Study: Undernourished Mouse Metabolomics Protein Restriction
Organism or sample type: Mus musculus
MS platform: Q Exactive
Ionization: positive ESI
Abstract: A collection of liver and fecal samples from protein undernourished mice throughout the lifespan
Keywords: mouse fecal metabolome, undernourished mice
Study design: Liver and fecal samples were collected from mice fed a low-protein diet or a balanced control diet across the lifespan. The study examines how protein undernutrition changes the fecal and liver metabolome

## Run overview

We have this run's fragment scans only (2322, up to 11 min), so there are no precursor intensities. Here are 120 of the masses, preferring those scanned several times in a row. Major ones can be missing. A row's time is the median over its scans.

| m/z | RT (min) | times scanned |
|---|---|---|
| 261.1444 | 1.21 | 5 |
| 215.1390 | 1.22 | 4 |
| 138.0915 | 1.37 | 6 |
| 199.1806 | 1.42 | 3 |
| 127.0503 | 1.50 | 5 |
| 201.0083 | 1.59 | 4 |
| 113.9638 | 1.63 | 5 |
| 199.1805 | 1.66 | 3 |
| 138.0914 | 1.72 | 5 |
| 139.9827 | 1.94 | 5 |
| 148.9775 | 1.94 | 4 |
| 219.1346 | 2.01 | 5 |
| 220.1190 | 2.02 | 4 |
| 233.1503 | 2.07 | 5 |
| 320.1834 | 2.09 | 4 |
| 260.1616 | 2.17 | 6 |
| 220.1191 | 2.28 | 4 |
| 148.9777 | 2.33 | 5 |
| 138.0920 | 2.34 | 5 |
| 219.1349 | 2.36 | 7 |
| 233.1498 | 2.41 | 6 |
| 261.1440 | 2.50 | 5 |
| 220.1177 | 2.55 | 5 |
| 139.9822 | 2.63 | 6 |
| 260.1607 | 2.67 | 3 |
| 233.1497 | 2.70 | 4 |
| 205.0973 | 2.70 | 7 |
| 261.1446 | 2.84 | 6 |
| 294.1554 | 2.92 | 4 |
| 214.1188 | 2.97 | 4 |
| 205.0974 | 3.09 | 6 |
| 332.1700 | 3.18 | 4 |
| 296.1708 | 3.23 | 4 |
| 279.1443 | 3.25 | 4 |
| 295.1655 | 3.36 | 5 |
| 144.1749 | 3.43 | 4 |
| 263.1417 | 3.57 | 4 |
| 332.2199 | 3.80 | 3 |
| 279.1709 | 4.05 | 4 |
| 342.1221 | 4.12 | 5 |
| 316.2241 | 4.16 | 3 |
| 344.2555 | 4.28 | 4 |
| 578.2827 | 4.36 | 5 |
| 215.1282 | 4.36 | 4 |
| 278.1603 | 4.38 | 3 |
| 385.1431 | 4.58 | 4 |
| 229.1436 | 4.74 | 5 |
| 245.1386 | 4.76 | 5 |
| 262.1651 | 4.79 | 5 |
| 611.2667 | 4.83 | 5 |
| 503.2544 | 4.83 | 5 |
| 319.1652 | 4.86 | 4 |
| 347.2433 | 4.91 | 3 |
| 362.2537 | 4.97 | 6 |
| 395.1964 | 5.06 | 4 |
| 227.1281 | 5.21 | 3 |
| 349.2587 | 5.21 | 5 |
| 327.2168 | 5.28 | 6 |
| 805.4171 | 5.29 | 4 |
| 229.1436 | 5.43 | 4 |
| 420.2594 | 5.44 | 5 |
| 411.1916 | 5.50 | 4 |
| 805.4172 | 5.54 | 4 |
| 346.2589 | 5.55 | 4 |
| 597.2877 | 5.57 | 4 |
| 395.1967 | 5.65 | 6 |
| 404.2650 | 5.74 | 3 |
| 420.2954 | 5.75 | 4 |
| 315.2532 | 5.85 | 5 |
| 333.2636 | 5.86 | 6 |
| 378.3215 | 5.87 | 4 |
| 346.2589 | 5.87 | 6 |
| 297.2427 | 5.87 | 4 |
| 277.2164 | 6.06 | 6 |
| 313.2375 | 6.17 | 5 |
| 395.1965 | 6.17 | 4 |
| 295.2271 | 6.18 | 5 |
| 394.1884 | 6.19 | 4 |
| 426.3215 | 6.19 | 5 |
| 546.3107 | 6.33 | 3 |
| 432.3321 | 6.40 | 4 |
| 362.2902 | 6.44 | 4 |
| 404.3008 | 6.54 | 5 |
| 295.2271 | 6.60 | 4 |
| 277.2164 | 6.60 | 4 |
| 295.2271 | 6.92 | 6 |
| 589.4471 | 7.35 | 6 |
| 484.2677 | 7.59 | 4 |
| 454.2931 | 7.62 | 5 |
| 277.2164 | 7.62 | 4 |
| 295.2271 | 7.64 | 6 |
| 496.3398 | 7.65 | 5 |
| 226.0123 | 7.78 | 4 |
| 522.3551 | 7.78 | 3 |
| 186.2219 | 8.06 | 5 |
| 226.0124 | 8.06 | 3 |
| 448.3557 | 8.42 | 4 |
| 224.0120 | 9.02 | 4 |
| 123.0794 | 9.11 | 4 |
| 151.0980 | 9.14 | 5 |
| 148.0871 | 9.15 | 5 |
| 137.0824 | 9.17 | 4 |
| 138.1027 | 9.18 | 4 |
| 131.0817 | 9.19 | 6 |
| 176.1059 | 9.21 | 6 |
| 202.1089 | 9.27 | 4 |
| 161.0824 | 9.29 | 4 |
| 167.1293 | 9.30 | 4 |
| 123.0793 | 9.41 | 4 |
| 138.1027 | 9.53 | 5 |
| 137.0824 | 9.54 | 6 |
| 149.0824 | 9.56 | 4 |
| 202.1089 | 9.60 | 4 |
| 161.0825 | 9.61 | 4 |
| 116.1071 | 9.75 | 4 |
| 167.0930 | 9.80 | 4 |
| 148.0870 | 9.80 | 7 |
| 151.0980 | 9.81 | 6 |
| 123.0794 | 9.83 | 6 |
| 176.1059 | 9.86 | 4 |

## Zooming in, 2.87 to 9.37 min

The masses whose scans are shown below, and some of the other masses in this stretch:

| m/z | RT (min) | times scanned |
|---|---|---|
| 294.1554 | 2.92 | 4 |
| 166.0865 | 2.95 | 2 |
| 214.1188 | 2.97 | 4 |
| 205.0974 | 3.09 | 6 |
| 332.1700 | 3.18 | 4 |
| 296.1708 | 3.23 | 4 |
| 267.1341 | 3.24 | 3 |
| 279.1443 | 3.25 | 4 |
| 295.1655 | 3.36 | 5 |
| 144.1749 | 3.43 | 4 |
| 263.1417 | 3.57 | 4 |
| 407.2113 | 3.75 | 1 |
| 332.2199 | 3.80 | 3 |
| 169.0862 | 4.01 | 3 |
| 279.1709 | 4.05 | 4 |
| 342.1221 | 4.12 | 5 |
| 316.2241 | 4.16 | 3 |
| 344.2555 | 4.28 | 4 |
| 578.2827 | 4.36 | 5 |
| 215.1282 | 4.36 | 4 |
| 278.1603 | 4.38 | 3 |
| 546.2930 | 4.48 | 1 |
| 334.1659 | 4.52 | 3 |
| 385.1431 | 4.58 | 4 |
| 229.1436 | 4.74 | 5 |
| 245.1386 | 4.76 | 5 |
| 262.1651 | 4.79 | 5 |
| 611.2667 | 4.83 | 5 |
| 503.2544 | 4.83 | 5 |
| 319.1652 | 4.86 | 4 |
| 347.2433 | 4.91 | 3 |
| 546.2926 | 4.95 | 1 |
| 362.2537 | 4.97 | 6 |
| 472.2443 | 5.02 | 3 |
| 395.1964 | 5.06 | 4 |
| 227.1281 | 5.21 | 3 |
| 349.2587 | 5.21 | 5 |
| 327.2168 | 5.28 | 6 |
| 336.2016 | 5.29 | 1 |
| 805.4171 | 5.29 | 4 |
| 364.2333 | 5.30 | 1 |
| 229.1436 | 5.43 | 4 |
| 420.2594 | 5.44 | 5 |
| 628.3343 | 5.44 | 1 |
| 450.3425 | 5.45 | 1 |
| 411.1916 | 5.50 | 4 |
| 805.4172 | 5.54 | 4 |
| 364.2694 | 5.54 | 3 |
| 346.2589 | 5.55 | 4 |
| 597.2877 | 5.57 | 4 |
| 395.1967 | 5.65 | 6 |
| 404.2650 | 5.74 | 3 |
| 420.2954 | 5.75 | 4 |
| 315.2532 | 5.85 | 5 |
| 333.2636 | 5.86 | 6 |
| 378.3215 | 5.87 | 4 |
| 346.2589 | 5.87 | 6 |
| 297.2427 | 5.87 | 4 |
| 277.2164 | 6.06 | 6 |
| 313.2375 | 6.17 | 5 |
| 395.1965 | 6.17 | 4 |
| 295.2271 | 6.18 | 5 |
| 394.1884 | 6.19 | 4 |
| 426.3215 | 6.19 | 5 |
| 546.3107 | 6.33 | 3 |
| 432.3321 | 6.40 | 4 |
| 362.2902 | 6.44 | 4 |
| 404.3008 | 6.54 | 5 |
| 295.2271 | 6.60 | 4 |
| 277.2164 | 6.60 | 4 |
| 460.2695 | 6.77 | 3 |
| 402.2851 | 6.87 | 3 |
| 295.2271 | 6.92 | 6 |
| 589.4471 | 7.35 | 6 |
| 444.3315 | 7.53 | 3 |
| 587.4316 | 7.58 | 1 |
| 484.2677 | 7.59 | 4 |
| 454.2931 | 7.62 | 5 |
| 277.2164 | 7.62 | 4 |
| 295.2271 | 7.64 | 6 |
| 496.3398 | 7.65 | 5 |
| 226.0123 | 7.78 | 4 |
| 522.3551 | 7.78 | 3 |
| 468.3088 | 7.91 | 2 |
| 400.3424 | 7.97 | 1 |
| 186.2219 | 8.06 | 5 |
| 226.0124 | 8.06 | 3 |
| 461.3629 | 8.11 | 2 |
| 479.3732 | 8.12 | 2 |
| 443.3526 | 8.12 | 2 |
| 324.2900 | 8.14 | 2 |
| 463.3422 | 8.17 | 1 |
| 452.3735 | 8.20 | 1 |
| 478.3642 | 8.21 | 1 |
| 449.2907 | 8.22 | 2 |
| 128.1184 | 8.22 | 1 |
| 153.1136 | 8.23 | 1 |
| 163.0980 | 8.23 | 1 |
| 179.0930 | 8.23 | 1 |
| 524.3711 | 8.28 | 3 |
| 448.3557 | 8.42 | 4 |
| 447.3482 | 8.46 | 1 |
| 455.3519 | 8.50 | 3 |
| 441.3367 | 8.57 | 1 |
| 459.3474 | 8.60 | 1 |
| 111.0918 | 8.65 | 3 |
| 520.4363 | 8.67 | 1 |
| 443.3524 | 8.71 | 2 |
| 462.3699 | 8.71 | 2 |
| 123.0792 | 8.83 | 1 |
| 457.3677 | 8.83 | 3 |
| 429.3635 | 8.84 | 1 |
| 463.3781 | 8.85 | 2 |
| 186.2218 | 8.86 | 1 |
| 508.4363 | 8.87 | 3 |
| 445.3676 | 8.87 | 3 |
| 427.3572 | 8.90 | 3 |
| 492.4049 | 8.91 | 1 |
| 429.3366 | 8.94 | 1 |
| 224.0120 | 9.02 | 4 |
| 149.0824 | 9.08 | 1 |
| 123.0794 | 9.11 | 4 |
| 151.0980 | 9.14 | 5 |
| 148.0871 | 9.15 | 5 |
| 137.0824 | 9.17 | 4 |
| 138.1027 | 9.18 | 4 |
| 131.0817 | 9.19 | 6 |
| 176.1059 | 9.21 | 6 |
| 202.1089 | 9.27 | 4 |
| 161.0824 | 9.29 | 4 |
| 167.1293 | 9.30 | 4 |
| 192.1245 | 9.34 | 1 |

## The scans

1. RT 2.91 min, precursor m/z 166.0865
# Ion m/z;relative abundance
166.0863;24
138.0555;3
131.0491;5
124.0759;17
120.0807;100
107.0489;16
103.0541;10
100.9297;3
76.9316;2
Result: Likely Phenylalanine, NC(Cc1ccccc1)C(=O)O (C9H11NO2, [M+H]+). Class: Carboxylic acids and derivatives.
Possible structures for C9H11NO2 [M+H]+ (probability): Phenylalanine, NC(Cc1ccccc1)C(=O)O (83%); none of these (17%)
Peaks: 103.0541 C8H7+ (CH5NO2 lost); 107.0489 C7H7O+ (C2H5NO lost); 120.0807 C8H10N+ phenylalanine immonium; 124.0759 C7H10NO+ (C2H2O lost); 131.0491 C9H7O+ (H2O + NH3 lost); 166.0863 precursor

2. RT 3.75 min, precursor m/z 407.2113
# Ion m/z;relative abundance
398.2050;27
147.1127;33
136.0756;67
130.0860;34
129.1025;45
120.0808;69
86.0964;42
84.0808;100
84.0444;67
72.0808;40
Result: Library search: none. Ranked ion formulas (unconfirmed): C20H31N4O3S+, score 0.23. By mass alone: 147.1127 C6H15N2O2+, 136.0756 C8H10NO+, 130.0860 C6H12NO2+, 129.1025 C6H13N2O+, 120.0808 C8H10N+, 86.0964 C5H12N+, 84.0808 C5H10N+, 84.0444 C4H6NO+, 72.0808 C4H10N+. Often a marker: 136.0756 (tyrosine immonium), 120.0808 (phenylalanine immonium), 86.0964 (leucine or isoleucine immonium); isomers are possible.

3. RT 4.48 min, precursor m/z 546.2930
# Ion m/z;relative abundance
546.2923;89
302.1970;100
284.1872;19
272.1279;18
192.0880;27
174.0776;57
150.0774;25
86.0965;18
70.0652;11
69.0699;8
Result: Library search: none. Ranked ion formulas (unconfirmed): C27H40N5O7+, score 0.32. By mass alone: 174.0776 C8H8N5+, 150.0774 C6H8N5+, 86.0965 C5H12N+, 70.0652 C4H8N+, 69.0699 C5H9+. Often a marker: 86.0965 (leucine or isoleucine immonium); isomers are possible.

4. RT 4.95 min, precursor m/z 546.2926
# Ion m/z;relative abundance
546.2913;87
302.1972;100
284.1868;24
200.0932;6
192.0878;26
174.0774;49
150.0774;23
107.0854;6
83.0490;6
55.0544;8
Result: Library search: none. Ranked ion formulas (unconfirmed): C27H40N5O7+, score 0.26. By mass alone: 174.0774 C8H8N5+, 150.0774 C6H8N5+, 107.0854 C8H11+, 83.0490 C5H7O+, 55.0544 C4H7+.

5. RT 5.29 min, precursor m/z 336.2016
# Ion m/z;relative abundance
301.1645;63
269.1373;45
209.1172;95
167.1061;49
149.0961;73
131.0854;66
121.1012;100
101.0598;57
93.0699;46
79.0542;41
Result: Tentative composition C15H30NO7+.
Peaks: 79.0542 C6H7+; 93.0699 C7H9+; 101.0598 C5H9O2+; 121.1012 C9H13+; 131.0854 C10H11+; 149.0961 C10H13O+; 167.1061 C10H15O2+; 209.1172 C12H17O3+; 269.1373 C14H21O5+; 301.1645 C15H25O6+ (H2O + NH3 lost)

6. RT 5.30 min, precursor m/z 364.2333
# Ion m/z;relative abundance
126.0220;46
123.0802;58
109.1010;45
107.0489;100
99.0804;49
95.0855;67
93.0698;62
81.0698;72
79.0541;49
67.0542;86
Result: Tentative composition C17H34NO7+. This spectrum alone may not be enough to confirm it.
Peaks: 67.0542 C5H7+; 79.0541 C6H7+; 81.0698 C6H9+; 93.0698 C7H9+; 95.0855 C7H11+; 99.0804 C6H11O+; 107.0489 C7H7O+; 109.1010 C8H13+; 123.0802 C8H11O+

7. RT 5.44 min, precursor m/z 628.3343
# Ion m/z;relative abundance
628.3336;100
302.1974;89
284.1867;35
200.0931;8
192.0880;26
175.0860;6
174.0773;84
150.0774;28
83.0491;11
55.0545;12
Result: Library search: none. Ranked ion formulas (unconfirmed): C32H46N5O8+, score 0.18. By mass alone: 174.0773 C8H8N5+, 150.0774 C6H8N5+, 83.0491 C5H7O+, 55.0545 C4H7+.

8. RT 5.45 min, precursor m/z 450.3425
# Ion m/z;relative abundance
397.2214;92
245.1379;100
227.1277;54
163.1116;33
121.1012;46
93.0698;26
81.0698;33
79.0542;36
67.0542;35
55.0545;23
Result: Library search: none. No confident formula. By mass alone: 163.1116 C11H15O+, 121.1012 C9H13+, 93.0698 C7H9+, 81.0698 C6H9+, 79.0542 C6H7+, 67.0542 C5H7+, 55.0545 C4H7+.

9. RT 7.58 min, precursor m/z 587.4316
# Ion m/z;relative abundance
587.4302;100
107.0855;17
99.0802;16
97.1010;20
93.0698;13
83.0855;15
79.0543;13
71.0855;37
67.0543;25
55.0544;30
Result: Level 4: C36H59O6+.
Peaks: 55.0544 C4H7+; 67.0543 C5H7+; 71.0855 C5H11+; 79.0543 C6H7+; 83.0855 C6H11+; 93.0698 C7H9+; 97.1010 C7H13+; 99.0802 C6H11O+; 107.0855 C8H11+; 587.4302 precursor

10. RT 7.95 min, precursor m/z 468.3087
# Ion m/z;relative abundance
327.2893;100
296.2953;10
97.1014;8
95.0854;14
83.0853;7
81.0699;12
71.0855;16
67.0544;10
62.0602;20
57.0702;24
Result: Lipid: LPE 17:0 (C22H46NO7P, [M+H]+).
Peaks: 57.0702 C4H9+; 62.0602 C2H8NO+; 67.0544 C5H7+; 71.0855 C5H11+; 81.0699 C6H9+; 83.0853 C6H11+; 95.0854 C7H11+; 97.1014 C7H13+; 296.2953 C19H38NO+; 327.2893 C20H39O3+

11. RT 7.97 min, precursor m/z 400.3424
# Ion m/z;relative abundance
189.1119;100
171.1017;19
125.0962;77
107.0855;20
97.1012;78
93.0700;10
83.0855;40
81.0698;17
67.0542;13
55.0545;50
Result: Composition C23H46NO4+; not identified further. Class: Fatty Acyls.
Peaks: 55.0545 C4H7+; 67.0542 C5H7+; 81.0698 C6H9+; 83.0855 C6H11+; 93.0700 C7H9+; 97.1012 C7H13+; 107.0855 C8H11+; 125.0962 C8H13O+; 171.1017 C9H15O3+; 189.1119 C9H17O4+

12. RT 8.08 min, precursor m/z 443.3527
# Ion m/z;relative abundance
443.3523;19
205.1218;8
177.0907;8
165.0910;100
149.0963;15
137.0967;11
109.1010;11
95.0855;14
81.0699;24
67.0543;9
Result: Composition C29H47O3+; not identified further. Class: Prenol lipids.
Peaks: 67.0543 C5H7+; 81.0699 C6H9+; 95.0855 C7H11+; 109.1010 C8H13+; 137.0967 C9H13O+; 149.0963 C10H13O+; 165.0910 C10H13O2+; 177.0907 C11H13O2+; 205.1218 C13H17O2+; 443.3523 precursor

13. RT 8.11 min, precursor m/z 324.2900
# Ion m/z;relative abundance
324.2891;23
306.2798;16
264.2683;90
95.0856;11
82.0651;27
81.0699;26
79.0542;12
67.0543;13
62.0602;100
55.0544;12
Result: Fragments are those of a N-acylethanolamine. Mass fits NAE 18:2, C20H37NO2, as [M+H]+.
Peaks: 55.0544 C4H7+; 62.0602 C2H8NO+; 67.0543 C5H7+; 79.0542 C6H7+; 81.0699 C6H9+; 82.0651 C5H8N+; 95.0856 C7H11+; 264.2683 C18H34N+ (C2H4O2 lost); 306.2798 C20H36NO+ (H2O lost); 324.2891 precursor

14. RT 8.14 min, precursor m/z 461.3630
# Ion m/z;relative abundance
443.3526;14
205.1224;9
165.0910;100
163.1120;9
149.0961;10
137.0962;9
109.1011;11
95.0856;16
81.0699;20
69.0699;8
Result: Composition C29H49O4+; not identified further. Class: Prenol lipids.
Peaks: 69.0699 C5H9+; 81.0699 C6H9+; 95.0856 C7H11+; 109.1011 C8H13+; 137.0962 C9H13O+; 149.0961 C10H13O+; 163.1120 C11H15O+; 165.0910 C10H13O2+; 205.1224 C13H17O2+; 443.3526 C29H47O3+ (H2O lost)

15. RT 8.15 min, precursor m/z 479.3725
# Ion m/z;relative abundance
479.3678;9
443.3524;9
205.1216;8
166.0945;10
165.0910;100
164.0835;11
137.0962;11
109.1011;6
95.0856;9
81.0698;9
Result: C29H51O5+; most likely C29H50O5 as [M+H]+. No structure assigned.
Peaks: 81.0698 C6H9+; 95.0856 C7H11+; 109.1011 C8H13+; 137.0962 C9H13O+; 164.0835 C10H12O2+•; 165.0910 C10H13O2+; 205.1216 C13H17O2+; 443.3524 C29H47O3+ (2 H2O lost); 479.3678 precursor

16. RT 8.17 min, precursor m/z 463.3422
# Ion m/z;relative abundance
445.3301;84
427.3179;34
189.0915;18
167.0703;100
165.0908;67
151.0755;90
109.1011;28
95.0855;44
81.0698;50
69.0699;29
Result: Composition C28H47O5+; not identified further.
Peaks: 69.0699 C5H9+; 81.0698 C6H9+; 95.0855 C7H11+; 109.1011 C8H13+; 151.0755 C9H11O2+; 165.0908 C10H13O2+; 167.0703 C9H11O3+; 189.0915 C12H13O2+; 445.3301 C28H45O4+ (H2O lost)

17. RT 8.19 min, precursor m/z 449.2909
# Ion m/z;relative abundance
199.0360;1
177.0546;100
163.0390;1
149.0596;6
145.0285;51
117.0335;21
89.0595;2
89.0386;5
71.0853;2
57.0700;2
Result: C26H41O6+; most likely C26H40O6 as [M+H]+. No structure assigned. Class: Cinnamic acids and derivatives.
Possible structures for C26H40O6 [M+H]+ (probability): 16-feruloyloxypalmitic acid, COc1cc(C=CC(=O)OCCCCCCCCCCCCCCCC(=O)O)ccc1O (48%); COC(=O)CCCCCCCCCCCCCCOC(=O)C=Cc1ccc(O)c(OC)c1 (in silico) (3%); none of these (49%)
Peaks: 89.0386 C7H5+; 117.0335 C8H5O+; 145.0285 C9H5O2+; 149.0596 C9H9O2+; 177.0546 C10H9O3+

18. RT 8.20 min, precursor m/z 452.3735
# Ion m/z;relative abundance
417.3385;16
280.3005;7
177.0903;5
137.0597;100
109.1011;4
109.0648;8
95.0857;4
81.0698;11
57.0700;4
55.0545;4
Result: Tentative composition C27H50NO4+.
Peaks: 57.0700 C4H9+; 81.0698 C6H9+; 95.0857 C7H11+; 109.0648 C7H9O+; 137.0597 C8H9O2+; 177.0903 C11H13O2+; 280.3005 C19H38N+

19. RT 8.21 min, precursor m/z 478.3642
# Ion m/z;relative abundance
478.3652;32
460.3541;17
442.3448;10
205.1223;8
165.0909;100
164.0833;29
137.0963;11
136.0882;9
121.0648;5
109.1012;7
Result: C27H48N3O4+ fits the precursor's mass; [M+H]+ of C27H47N3O4. Structure not assigned.
Peaks: 109.1012 C8H13+; 121.0648 C8H9O+; 137.0963 C9H13O+; 164.0833 C10H12O2+•; 165.0909 C10H13O2+; 205.1223 C13H17O2+; 460.3541 C27H46N3O3+ (H2O lost); 478.3652 precursor

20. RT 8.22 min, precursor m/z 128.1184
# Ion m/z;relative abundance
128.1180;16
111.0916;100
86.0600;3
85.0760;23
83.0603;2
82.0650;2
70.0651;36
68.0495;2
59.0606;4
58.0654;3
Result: Composition C6H14N3+; not identified further.
Possible structures for C6H13N3 [M+H]+ (probability): (2-methyl-1,4,5,6-tetrahydropyrimidin-6-yl)methanamine, CC1=NCCC(CN)N1 (10%); 3-(3-aminopropylamino)propanenitrile, N#CCCNCCCN (6%); none of these (84%)
Peaks: 59.0606 C2H7N2+ (C4H7N lost); 70.0651 C4H8N+ (C2H6N2 lost); 85.0760 C4H9N2+ (C2H5N lost); 111.0916 C6H11N2+ (NH3 lost); 128.1180 precursor

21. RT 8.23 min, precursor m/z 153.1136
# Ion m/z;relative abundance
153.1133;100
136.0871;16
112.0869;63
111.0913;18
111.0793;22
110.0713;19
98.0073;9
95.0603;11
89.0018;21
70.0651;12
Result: Composition C7H13N4+; not identified further.
Peaks: 70.0651 C4H8N+ (C3H5N3 lost); 95.0603 C5H7N2+ (C2H6N2 lost); 110.0713 C5H8N3+ (C2H5N lost); 111.0913 C6H11N2+ (CH2N2 lost); 112.0869 C5H10N3+ (C2H3N lost); 136.0871 C7H10N3+ (NH3 lost); 153.1133 precursor

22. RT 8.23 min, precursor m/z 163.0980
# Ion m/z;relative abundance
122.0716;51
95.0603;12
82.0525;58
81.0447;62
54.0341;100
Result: Composition C8H11N4+; not identified further.
Peaks: 54.0341 C3H4N+; 81.0447 C4H5N2+ (C4H6N2 lost); 95.0603 C5H7N2+ (C3H4N2 lost); 122.0716 C6H8N3+ (C2H3N lost)

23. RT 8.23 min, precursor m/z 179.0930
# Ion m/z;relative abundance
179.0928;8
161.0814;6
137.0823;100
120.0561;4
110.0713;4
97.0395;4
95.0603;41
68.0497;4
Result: Composition C8H11N4O+; not identified further.
Peaks: 68.0497 C4H6N+; 95.0603 C5H7N2+ (C3H4N2O lost); 97.0395 C4H5N2O+ (C4H6N2 lost); 110.0713 C5H8N3+ (C3H3NO lost); 120.0561 C6H6N3+ (C2H5NO lost); 137.0823 C6H9N4+ (C2H2O lost); 161.0814 C8H9N4+ (H2O lost); 179.0928 precursor

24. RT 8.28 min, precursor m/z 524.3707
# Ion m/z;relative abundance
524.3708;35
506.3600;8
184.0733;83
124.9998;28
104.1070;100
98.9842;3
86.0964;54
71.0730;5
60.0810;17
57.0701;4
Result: lysophosphatidylcholine; LPC 18:0; C26H54NO7P; [M+H]+. The spectrum gives chain length, not branching or attachment site.
Peaks: 60.0810 C3H10N+; 86.0964 C5H12N+; 104.1070 C5H14NO+; 124.9998 C2H6O4P+; 184.0733 C5H15NO4P+; 506.3600 C26H53NO6P+ (H2O lost); 524.3708 precursor

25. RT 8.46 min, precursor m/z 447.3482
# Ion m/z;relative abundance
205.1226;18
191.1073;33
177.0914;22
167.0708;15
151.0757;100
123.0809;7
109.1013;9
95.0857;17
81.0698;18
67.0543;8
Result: Composition C28H47O4+; not identified further. Class: Prenol lipids.
Peaks: 67.0543 C5H7+; 81.0698 C6H9+; 95.0857 C7H11+; 109.1013 C8H13+; 123.0809 C8H11O+; 151.0757 C9H11O2+; 167.0708 C9H11O3+; 177.0914 C11H13O2+; 191.1073 C12H15O2+; 205.1226 C13H17O2+

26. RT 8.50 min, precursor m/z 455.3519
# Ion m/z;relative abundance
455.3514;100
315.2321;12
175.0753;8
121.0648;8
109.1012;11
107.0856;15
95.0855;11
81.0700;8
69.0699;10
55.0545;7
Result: Composition C30H47O3+; not identified further.
Peaks: 55.0545 C4H7+; 69.0699 C5H9+; 81.0700 C6H9+; 95.0855 C7H11+; 107.0856 C8H11+; 109.1012 C8H13+; 121.0648 C8H9O+; 175.0753 C11H11O2+; 315.2321 C21H31O2+; 455.3514 precursor

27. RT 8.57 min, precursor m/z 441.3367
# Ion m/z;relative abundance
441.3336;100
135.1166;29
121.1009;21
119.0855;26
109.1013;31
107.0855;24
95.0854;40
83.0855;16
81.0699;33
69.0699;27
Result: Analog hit: Oleanolic acid | CC1(C)CCC2(C(=O)O)CCC3(C)C(=CCC4C5(C)CCC(O)C(C)(C)C5CCC43C)C2C1 | [M+H]+ | delta -16.0313 | -CH4. Ion C29H45O3+, neutral C29H44O3. The link is tentative.
Peaks: 69.0699 C5H9+; 81.0699 C6H9+; 83.0855 C6H11+; 95.0854 C7H11+; 107.0855 C8H11+; 109.1013 C8H13+; 119.0855 C9H11+; 121.1009 C9H13+; 135.1166 C10H15+; 441.3336 precursor

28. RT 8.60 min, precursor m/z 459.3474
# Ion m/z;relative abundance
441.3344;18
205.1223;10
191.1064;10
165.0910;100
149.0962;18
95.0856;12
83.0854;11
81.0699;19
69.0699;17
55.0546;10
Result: C29H47O4+; most likely C29H46O4 as [M+H]+. No structure assigned. Class: Prenol lipids.
Possible structures for C29H46O4 [M+H]+ (probability): CC(=CCCC(C)CCCC(C)CCCC1(C)CCc2c(C)c(O)c(C)c(C)c2O1)C(=O)O (in silico) (14%); Cc1c(C)c2c(c(C=O)c1O)CCC(C)(C(=O)CCC(C)CCCC(C)CCCC(C)C)O2 (10%); none of these (76%)
Peaks: 55.0546 C4H7+; 69.0699 C5H9+; 81.0699 C6H9+; 83.0854 C6H11+; 95.0856 C7H11+; 149.0962 C10H13O+; 165.0910 C10H13O2+; 191.1064 C12H15O2+; 205.1223 C13H17O2+

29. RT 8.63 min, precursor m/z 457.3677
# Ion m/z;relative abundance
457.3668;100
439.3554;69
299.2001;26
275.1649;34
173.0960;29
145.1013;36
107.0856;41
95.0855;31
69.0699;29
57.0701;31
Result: Composition C30H49O3+; not identified further.
Peaks: 57.0701 C4H9+; 69.0699 C5H9+; 95.0855 C7H11+; 107.0856 C8H11+; 145.1013 C11H13+; 173.0960 C12H13O+; 275.1649 C17H23O3+; 299.2001 C20H27O2+; 439.3554 C30H47O2+ (H2O lost); 457.3668 precursor

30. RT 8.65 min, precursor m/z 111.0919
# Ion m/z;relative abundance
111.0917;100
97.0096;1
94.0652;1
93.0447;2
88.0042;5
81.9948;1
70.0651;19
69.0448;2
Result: Composition C6H11N2+; not identified further.
Peaks: 69.0448 C3H5N2+ (C3H6 lost); 70.0651 C4H8N+ (C2H3N lost); 94.0652 C6H8N+ (NH3 lost); 111.0917 precursor

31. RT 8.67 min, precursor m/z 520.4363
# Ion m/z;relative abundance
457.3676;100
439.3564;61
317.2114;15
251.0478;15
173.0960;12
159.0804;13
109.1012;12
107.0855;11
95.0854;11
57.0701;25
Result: C32H58NO4+; most likely C32H54O4 as [M+NH4]+. No structure assigned.
Possible structures for C32H54O4 [M+NH4]+ (probability): diethyl 3,5-didecylbenzene-1,2-dicarboxylate, CCCCCCCCCCc1cc(CCCCCCCCCC)c(C(=O)OCC)c(C(=O)OCC)c1 (15%); none of these (85%)
Peaks: 57.0701 C4H9+; 95.0854 C7H11+; 107.0855 C8H11+; 109.1012 C8H13+; 159.0804 C11H11O+; 173.0960 C12H13O+; 439.3564 C30H47O2+; 457.3676 C30H49O3+

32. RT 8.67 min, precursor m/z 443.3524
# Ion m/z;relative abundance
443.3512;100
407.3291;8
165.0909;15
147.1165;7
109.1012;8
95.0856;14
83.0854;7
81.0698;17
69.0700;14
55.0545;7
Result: C29H47O3+; most likely C29H46O3 as [M+H]+. No structure assigned.
Peaks: 55.0545 C4H7+; 69.0700 C5H9+; 81.0698 C6H9+; 83.0854 C6H11+; 95.0856 C7H11+; 109.1012 C8H13+; 147.1165 C11H15+; 165.0909 C10H13O2+; 443.3512 precursor

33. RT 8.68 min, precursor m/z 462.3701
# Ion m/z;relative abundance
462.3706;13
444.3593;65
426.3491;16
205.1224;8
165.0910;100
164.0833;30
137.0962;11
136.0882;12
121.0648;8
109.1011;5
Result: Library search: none. Ranked ion formulas (unconfirmed): C27H48N3O3+, score 0.54; C25H53NO4P+, score 0.28. The first would be C27H47N3O3 as [M+H]+. If C27H48N3O3+: fragment formulas: 444.3593 C27H46N3O2+, 426.3491 C27H44N3O+, 205.1224 C13H17O2+, 165.0910 C10H13O2+, 137.0962 C9H13O+, 121.0648 C8H9O+, 109.1011 C8H13+. Losses from the precursor: H2O to 444.3593, 2 H2O to 426.3491.

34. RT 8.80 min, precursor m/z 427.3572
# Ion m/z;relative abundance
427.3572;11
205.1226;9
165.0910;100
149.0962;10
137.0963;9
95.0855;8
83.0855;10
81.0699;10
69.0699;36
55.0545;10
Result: Composition C29H47O2+; not identified further. Class: Prenol lipids.
Peaks: 55.0545 C4H7+; 69.0699 C5H9+; 81.0699 C6H9+; 83.0855 C6H11+; 95.0855 C7H11+; 137.0963 C9H13O+; 149.0962 C10H13O+; 165.0910 C10H13O2+; 205.1226 C13H17O2+; 427.3572 precursor

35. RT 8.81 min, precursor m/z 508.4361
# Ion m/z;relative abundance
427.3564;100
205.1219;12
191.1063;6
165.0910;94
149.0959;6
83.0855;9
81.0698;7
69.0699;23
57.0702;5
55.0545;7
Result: Composition C31H58NO4+; not identified further. Class: Prenol lipids.
Peaks: 55.0545 C4H7+; 57.0702 C4H9+; 69.0699 C5H9+; 81.0698 C6H9+; 83.0855 C6H11+; 149.0959 C10H13O+; 165.0910 C10H13O2+; 191.1063 C12H15O2+; 205.1219 C13H17O2+; 427.3564 C29H47O2+

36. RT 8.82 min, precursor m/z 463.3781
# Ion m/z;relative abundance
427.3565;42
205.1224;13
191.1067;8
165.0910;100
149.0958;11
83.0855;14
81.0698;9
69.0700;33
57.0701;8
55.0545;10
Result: Composition C29H51O4+; not identified further. Class: Prenol lipids.
Peaks: 55.0545 C4H7+; 57.0701 C4H9+; 69.0700 C5H9+; 81.0698 C6H9+; 83.0855 C6H11+; 149.0958 C10H13O+; 165.0910 C10H13O2+; 191.1067 C12H15O2+; 205.1224 C13H17O2+; 427.3565 C29H47O2+ (2 H2O lost)

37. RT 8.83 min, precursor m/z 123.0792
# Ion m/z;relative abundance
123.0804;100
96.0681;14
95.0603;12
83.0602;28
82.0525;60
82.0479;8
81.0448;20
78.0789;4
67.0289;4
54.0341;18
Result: Tentative composition C8H11O+.

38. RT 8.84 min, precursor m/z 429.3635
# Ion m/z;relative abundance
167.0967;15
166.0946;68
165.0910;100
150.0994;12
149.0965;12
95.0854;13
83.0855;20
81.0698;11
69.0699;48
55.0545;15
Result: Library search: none. No confident formula. By mass alone: 149.0965 C10H13O+, 95.0854 C7H11+, 83.0855 C6H11+, 81.0698 C6H9+, 69.0699 C5H9+, 55.0545 C4H7+.

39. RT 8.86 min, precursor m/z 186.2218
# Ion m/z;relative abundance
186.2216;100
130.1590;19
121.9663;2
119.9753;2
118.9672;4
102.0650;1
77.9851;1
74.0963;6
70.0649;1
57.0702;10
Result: Composition C12H28N+; not identified further. Class: Organonitrogen compounds.
Peaks: 57.0702 C4H9+; 74.0963 C4H12N+; 130.1590 C8H20N+ (C4H8 lost); 186.2216 precursor

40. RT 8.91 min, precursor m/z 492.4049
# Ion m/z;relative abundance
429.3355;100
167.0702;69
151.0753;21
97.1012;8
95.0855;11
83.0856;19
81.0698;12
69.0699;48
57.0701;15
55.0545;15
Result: C30H54NO4+; most likely C30H50O4 as [M+NH4]+. No structure assigned.
Peaks: 55.0545 C4H7+; 57.0701 C4H9+; 69.0699 C5H9+; 81.0698 C6H9+; 83.0856 C6H11+; 95.0855 C7H11+; 97.1012 C7H13+; 151.0753 C9H11O2+; 167.0702 C9H11O3+; 429.3355 C28H45O3+

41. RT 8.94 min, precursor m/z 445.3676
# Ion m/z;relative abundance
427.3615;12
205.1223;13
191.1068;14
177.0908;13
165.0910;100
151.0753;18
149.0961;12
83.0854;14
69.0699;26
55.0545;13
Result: Composition C29H49O3+; not identified further. Class: Prenol lipids.
Peaks: 55.0545 C4H7+; 69.0699 C5H9+; 83.0854 C6H11+; 149.0961 C10H13O+; 151.0753 C9H11O2+; 165.0910 C10H13O2+; 177.0908 C11H13O2+; 191.1068 C12H15O2+; 205.1223 C13H17O2+

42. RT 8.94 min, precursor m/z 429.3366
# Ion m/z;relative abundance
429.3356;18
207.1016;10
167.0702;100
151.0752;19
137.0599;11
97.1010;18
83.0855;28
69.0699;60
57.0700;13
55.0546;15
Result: Composition C28H45O3+; not identified further. Class: Prenol lipids.
Peaks: 55.0546 C4H7+; 57.0700 C4H9+; 69.0699 C5H9+; 83.0855 C6H11+; 97.1010 C7H13+; 137.0599 C8H9O2+; 151.0752 C9H11O2+; 167.0702 C9H11O3+; 207.1016 C12H15O3+; 429.3356 precursor

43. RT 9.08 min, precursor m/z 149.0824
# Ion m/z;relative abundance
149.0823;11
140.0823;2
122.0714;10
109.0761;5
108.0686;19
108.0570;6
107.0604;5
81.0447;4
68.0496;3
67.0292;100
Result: Composition C7H9N4+; not identified further.
Peaks: 67.0292 C3H3N2+ (C4H6N2 lost); 107.0604 C6H7N2+ (CH2N2 lost); 108.0686 C6H8N2+•; 109.0761 C6H9N2+ (CN2 lost); 122.0714 C6H8N3+ (HCN lost); 149.0823 precursor

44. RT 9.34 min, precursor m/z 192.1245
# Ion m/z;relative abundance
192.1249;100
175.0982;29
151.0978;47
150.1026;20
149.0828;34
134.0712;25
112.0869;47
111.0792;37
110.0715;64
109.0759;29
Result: Composition C9H14N5+; not identified further.
Peaks: 109.0759 C6H9N2+ (C3H5N3 lost); 110.0715 C5H8N3+ (C4H6N2 lost); 112.0869 C5H10N3+ (C4H4N2 lost); 134.0712 C7H8N3+ (C2H6N2 lost); 149.0828 C7H9N4+ (C2H5N lost); 150.1026 C8H12N3+ (CH2N2 lost); 151.0978 C7H11N4+ (C2H3N lost); 175.0982 C9H11N4+ (NH3 lost); 192.1249 precursor

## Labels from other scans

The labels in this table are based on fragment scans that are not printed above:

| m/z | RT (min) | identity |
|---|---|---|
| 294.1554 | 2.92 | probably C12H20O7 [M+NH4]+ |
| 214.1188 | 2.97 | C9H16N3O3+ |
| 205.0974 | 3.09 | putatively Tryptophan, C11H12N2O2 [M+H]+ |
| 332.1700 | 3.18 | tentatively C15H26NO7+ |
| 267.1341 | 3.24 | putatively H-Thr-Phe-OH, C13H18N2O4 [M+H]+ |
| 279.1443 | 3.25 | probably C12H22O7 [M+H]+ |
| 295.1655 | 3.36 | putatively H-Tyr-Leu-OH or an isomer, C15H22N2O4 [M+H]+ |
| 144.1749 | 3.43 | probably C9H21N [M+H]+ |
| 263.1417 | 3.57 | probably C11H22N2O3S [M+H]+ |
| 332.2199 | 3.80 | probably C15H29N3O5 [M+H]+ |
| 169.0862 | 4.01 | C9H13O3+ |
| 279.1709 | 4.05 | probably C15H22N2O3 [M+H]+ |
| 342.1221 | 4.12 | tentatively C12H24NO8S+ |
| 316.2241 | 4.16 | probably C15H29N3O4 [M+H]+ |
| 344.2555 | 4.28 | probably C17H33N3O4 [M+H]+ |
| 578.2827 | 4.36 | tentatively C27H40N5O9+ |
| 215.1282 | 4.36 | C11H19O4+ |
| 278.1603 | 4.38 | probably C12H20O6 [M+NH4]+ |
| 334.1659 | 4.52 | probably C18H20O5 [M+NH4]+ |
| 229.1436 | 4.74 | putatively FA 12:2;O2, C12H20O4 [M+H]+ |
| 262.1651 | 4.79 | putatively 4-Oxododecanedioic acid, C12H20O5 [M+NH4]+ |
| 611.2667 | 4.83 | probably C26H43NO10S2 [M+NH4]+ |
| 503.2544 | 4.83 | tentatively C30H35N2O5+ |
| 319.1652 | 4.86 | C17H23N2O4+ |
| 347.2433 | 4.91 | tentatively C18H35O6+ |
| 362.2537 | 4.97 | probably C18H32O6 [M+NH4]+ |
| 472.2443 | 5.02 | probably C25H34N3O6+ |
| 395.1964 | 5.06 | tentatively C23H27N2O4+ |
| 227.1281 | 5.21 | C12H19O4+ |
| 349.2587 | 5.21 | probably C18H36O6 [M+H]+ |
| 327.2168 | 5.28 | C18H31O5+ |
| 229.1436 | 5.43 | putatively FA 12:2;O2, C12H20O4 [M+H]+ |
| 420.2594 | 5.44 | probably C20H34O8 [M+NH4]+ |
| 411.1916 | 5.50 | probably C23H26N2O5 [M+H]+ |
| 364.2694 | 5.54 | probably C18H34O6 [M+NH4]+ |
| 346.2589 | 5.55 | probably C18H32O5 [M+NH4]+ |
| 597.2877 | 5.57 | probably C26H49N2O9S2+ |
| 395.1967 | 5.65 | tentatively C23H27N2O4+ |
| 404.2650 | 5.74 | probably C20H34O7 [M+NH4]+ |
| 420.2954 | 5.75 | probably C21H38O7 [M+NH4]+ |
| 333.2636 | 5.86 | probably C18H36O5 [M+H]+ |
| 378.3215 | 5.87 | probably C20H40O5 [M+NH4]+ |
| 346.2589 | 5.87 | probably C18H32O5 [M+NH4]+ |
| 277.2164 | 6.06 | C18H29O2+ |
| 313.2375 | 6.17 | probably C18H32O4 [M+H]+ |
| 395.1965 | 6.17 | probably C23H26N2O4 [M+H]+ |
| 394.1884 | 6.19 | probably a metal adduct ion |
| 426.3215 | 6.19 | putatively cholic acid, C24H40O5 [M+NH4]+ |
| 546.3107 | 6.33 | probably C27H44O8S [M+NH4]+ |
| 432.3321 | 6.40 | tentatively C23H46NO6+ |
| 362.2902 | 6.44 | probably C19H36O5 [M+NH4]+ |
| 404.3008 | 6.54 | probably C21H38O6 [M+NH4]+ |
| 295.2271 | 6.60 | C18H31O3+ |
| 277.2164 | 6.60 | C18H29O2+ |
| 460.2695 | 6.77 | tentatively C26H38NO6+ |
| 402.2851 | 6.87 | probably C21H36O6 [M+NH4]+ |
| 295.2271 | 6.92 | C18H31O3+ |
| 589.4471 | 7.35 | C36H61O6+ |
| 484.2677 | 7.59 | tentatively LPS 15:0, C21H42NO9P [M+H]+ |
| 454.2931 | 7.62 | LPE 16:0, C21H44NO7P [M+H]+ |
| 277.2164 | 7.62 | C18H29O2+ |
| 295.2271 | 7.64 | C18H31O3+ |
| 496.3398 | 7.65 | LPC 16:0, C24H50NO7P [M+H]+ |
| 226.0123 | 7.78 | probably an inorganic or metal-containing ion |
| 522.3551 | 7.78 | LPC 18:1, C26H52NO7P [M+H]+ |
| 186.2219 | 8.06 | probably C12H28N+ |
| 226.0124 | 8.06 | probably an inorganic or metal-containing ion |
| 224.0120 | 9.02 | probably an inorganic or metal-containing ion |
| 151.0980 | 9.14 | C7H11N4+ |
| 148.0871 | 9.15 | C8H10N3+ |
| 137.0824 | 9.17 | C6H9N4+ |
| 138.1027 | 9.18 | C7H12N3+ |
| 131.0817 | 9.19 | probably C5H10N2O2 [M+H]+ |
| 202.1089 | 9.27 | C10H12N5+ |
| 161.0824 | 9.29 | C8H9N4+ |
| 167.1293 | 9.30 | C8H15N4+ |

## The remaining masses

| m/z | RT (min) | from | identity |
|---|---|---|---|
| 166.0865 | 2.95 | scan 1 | likely Phenylalanine, C9H11NO2 [M+H]+ |
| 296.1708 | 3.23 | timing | probably [M+NH4]+ of the molecule that gives 279.1443 (C12H22O7) |
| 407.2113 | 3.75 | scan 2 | unlabelled |
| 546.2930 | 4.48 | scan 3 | unlabelled |
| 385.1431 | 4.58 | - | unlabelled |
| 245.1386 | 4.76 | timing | probably [M+H]+ of the molecule that gives 262.1651 (putatively 4-Oxododecanedioic acid) |
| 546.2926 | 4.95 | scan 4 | unlabelled |
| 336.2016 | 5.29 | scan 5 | tentatively C15H30NO7+ |
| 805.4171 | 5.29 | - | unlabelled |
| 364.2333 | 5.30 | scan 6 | tentatively C17H34NO7+ |
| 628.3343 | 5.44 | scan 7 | unlabelled |
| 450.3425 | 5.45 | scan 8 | unlabelled |
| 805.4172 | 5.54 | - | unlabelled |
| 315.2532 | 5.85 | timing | probably [M+H-H2O]+ of the molecule that gives 333.2636 (C18H36O5) |
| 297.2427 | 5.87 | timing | probably [M+H-2H2O]+ of the molecule that gives 333.2636 (C18H36O5) |
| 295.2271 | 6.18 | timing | probably [M+H-H2O]+ of the molecule that gives 313.2375 (C18H32O4) |
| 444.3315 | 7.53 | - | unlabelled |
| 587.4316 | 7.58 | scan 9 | C36H59O6+ |
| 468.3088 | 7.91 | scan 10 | LPE 17:0, C22H46NO7P [M+H]+ |
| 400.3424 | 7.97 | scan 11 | C23H46NO4+ |
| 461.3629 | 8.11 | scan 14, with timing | probably [M+H-H2O]+ of the molecule that gives 479.3732 (C29H50O5) |
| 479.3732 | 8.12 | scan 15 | probably C29H50O5 [M+H]+ |
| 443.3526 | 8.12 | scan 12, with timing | probably [M+H-2H2O]+ of the molecule that gives 479.3732 (C29H50O5) |
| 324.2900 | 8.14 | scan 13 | NAE 18:2, C20H37NO2 [M+H]+ |
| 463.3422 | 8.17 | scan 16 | C28H47O5+ |
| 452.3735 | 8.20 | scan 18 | tentatively C27H50NO4+ |
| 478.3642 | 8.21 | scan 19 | probably C27H47N3O4 [M+H]+ |
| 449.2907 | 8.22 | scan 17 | probably C26H40O6 [M+H]+ |
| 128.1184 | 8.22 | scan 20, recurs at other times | C6H14N3+ (perhaps background, or a peak's tail) |
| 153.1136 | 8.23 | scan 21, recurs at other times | C7H13N4+ (perhaps background, or a peak's tail) |
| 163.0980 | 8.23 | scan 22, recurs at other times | C8H11N4+ (perhaps background, or a peak's tail) |
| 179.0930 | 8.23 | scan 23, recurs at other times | C8H11N4O+ (perhaps background, or a peak's tail) |
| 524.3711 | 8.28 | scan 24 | LPC 18:0, C26H54NO7P [M+H]+ |
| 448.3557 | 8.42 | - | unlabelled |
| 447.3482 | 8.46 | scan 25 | C28H47O4+ |
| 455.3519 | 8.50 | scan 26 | C30H47O3+ |
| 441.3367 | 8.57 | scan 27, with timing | probably [M+H-H2O]+ of the molecule that gives 459.3474 (C29H46O4) |
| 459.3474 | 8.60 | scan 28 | probably C29H46O4 [M+H]+ |
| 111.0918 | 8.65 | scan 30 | C6H11N2+ |
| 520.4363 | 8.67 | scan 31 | probably C32H54O4 [M+NH4]+ |
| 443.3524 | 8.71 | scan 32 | probably C29H46O3 [M+H]+ |
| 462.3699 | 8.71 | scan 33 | unlabelled |
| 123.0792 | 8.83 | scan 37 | tentatively C8H11O+ |
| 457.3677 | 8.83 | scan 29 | C30H49O3+ |
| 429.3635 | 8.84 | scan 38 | unlabelled |
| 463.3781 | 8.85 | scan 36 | C29H51O4+ |
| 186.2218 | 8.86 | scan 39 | C12H28N+ |
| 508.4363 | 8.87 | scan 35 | C31H58NO4+ |
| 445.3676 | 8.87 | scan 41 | C29H49O3+ |
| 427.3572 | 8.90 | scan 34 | C29H47O2+ |
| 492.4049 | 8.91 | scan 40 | probably C30H50O4 [M+NH4]+ |
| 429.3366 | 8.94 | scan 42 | C28H45O3+ |
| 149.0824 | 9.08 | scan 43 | C7H9N4+ |
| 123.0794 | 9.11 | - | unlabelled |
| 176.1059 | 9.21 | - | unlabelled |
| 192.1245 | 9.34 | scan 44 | C9H14N5+ |

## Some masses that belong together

- At 3.25 min, 2 masses probably come from one molecule, C12H22O7: 279.1443 [M+H]+ and 296.1708 [M+NH4]+.
- At 4.79 min, 2 masses probably come from one molecule, putatively 4-Oxododecanedioic acid (C12H20O5): 262.1651 [M+NH4]+ and 245.1386 [M+H]+.
- At 5.86 min, 3 masses probably come from one molecule, C18H36O5: 333.2636 [M+H]+, 315.2532 [M+H-H2O]+ and 297.2427 [M+H-2H2O]+.
- At 6.17 min, 2 masses probably come from one molecule, C18H32O4: 313.2375 [M+H]+ and 295.2271 [M+H-H2O]+.
- At 8.12 min, 3 masses probably come from one molecule, C29H50O5: 479.3732 [M+H]+, 461.3629 [M+H-H2O]+ and 443.3526 [M+H-2H2O]+.
- At 8.60 min, 2 masses probably come from one molecule, C29H46O4: 459.3474 [M+H]+ and 441.3367 [M+H-H2O]+.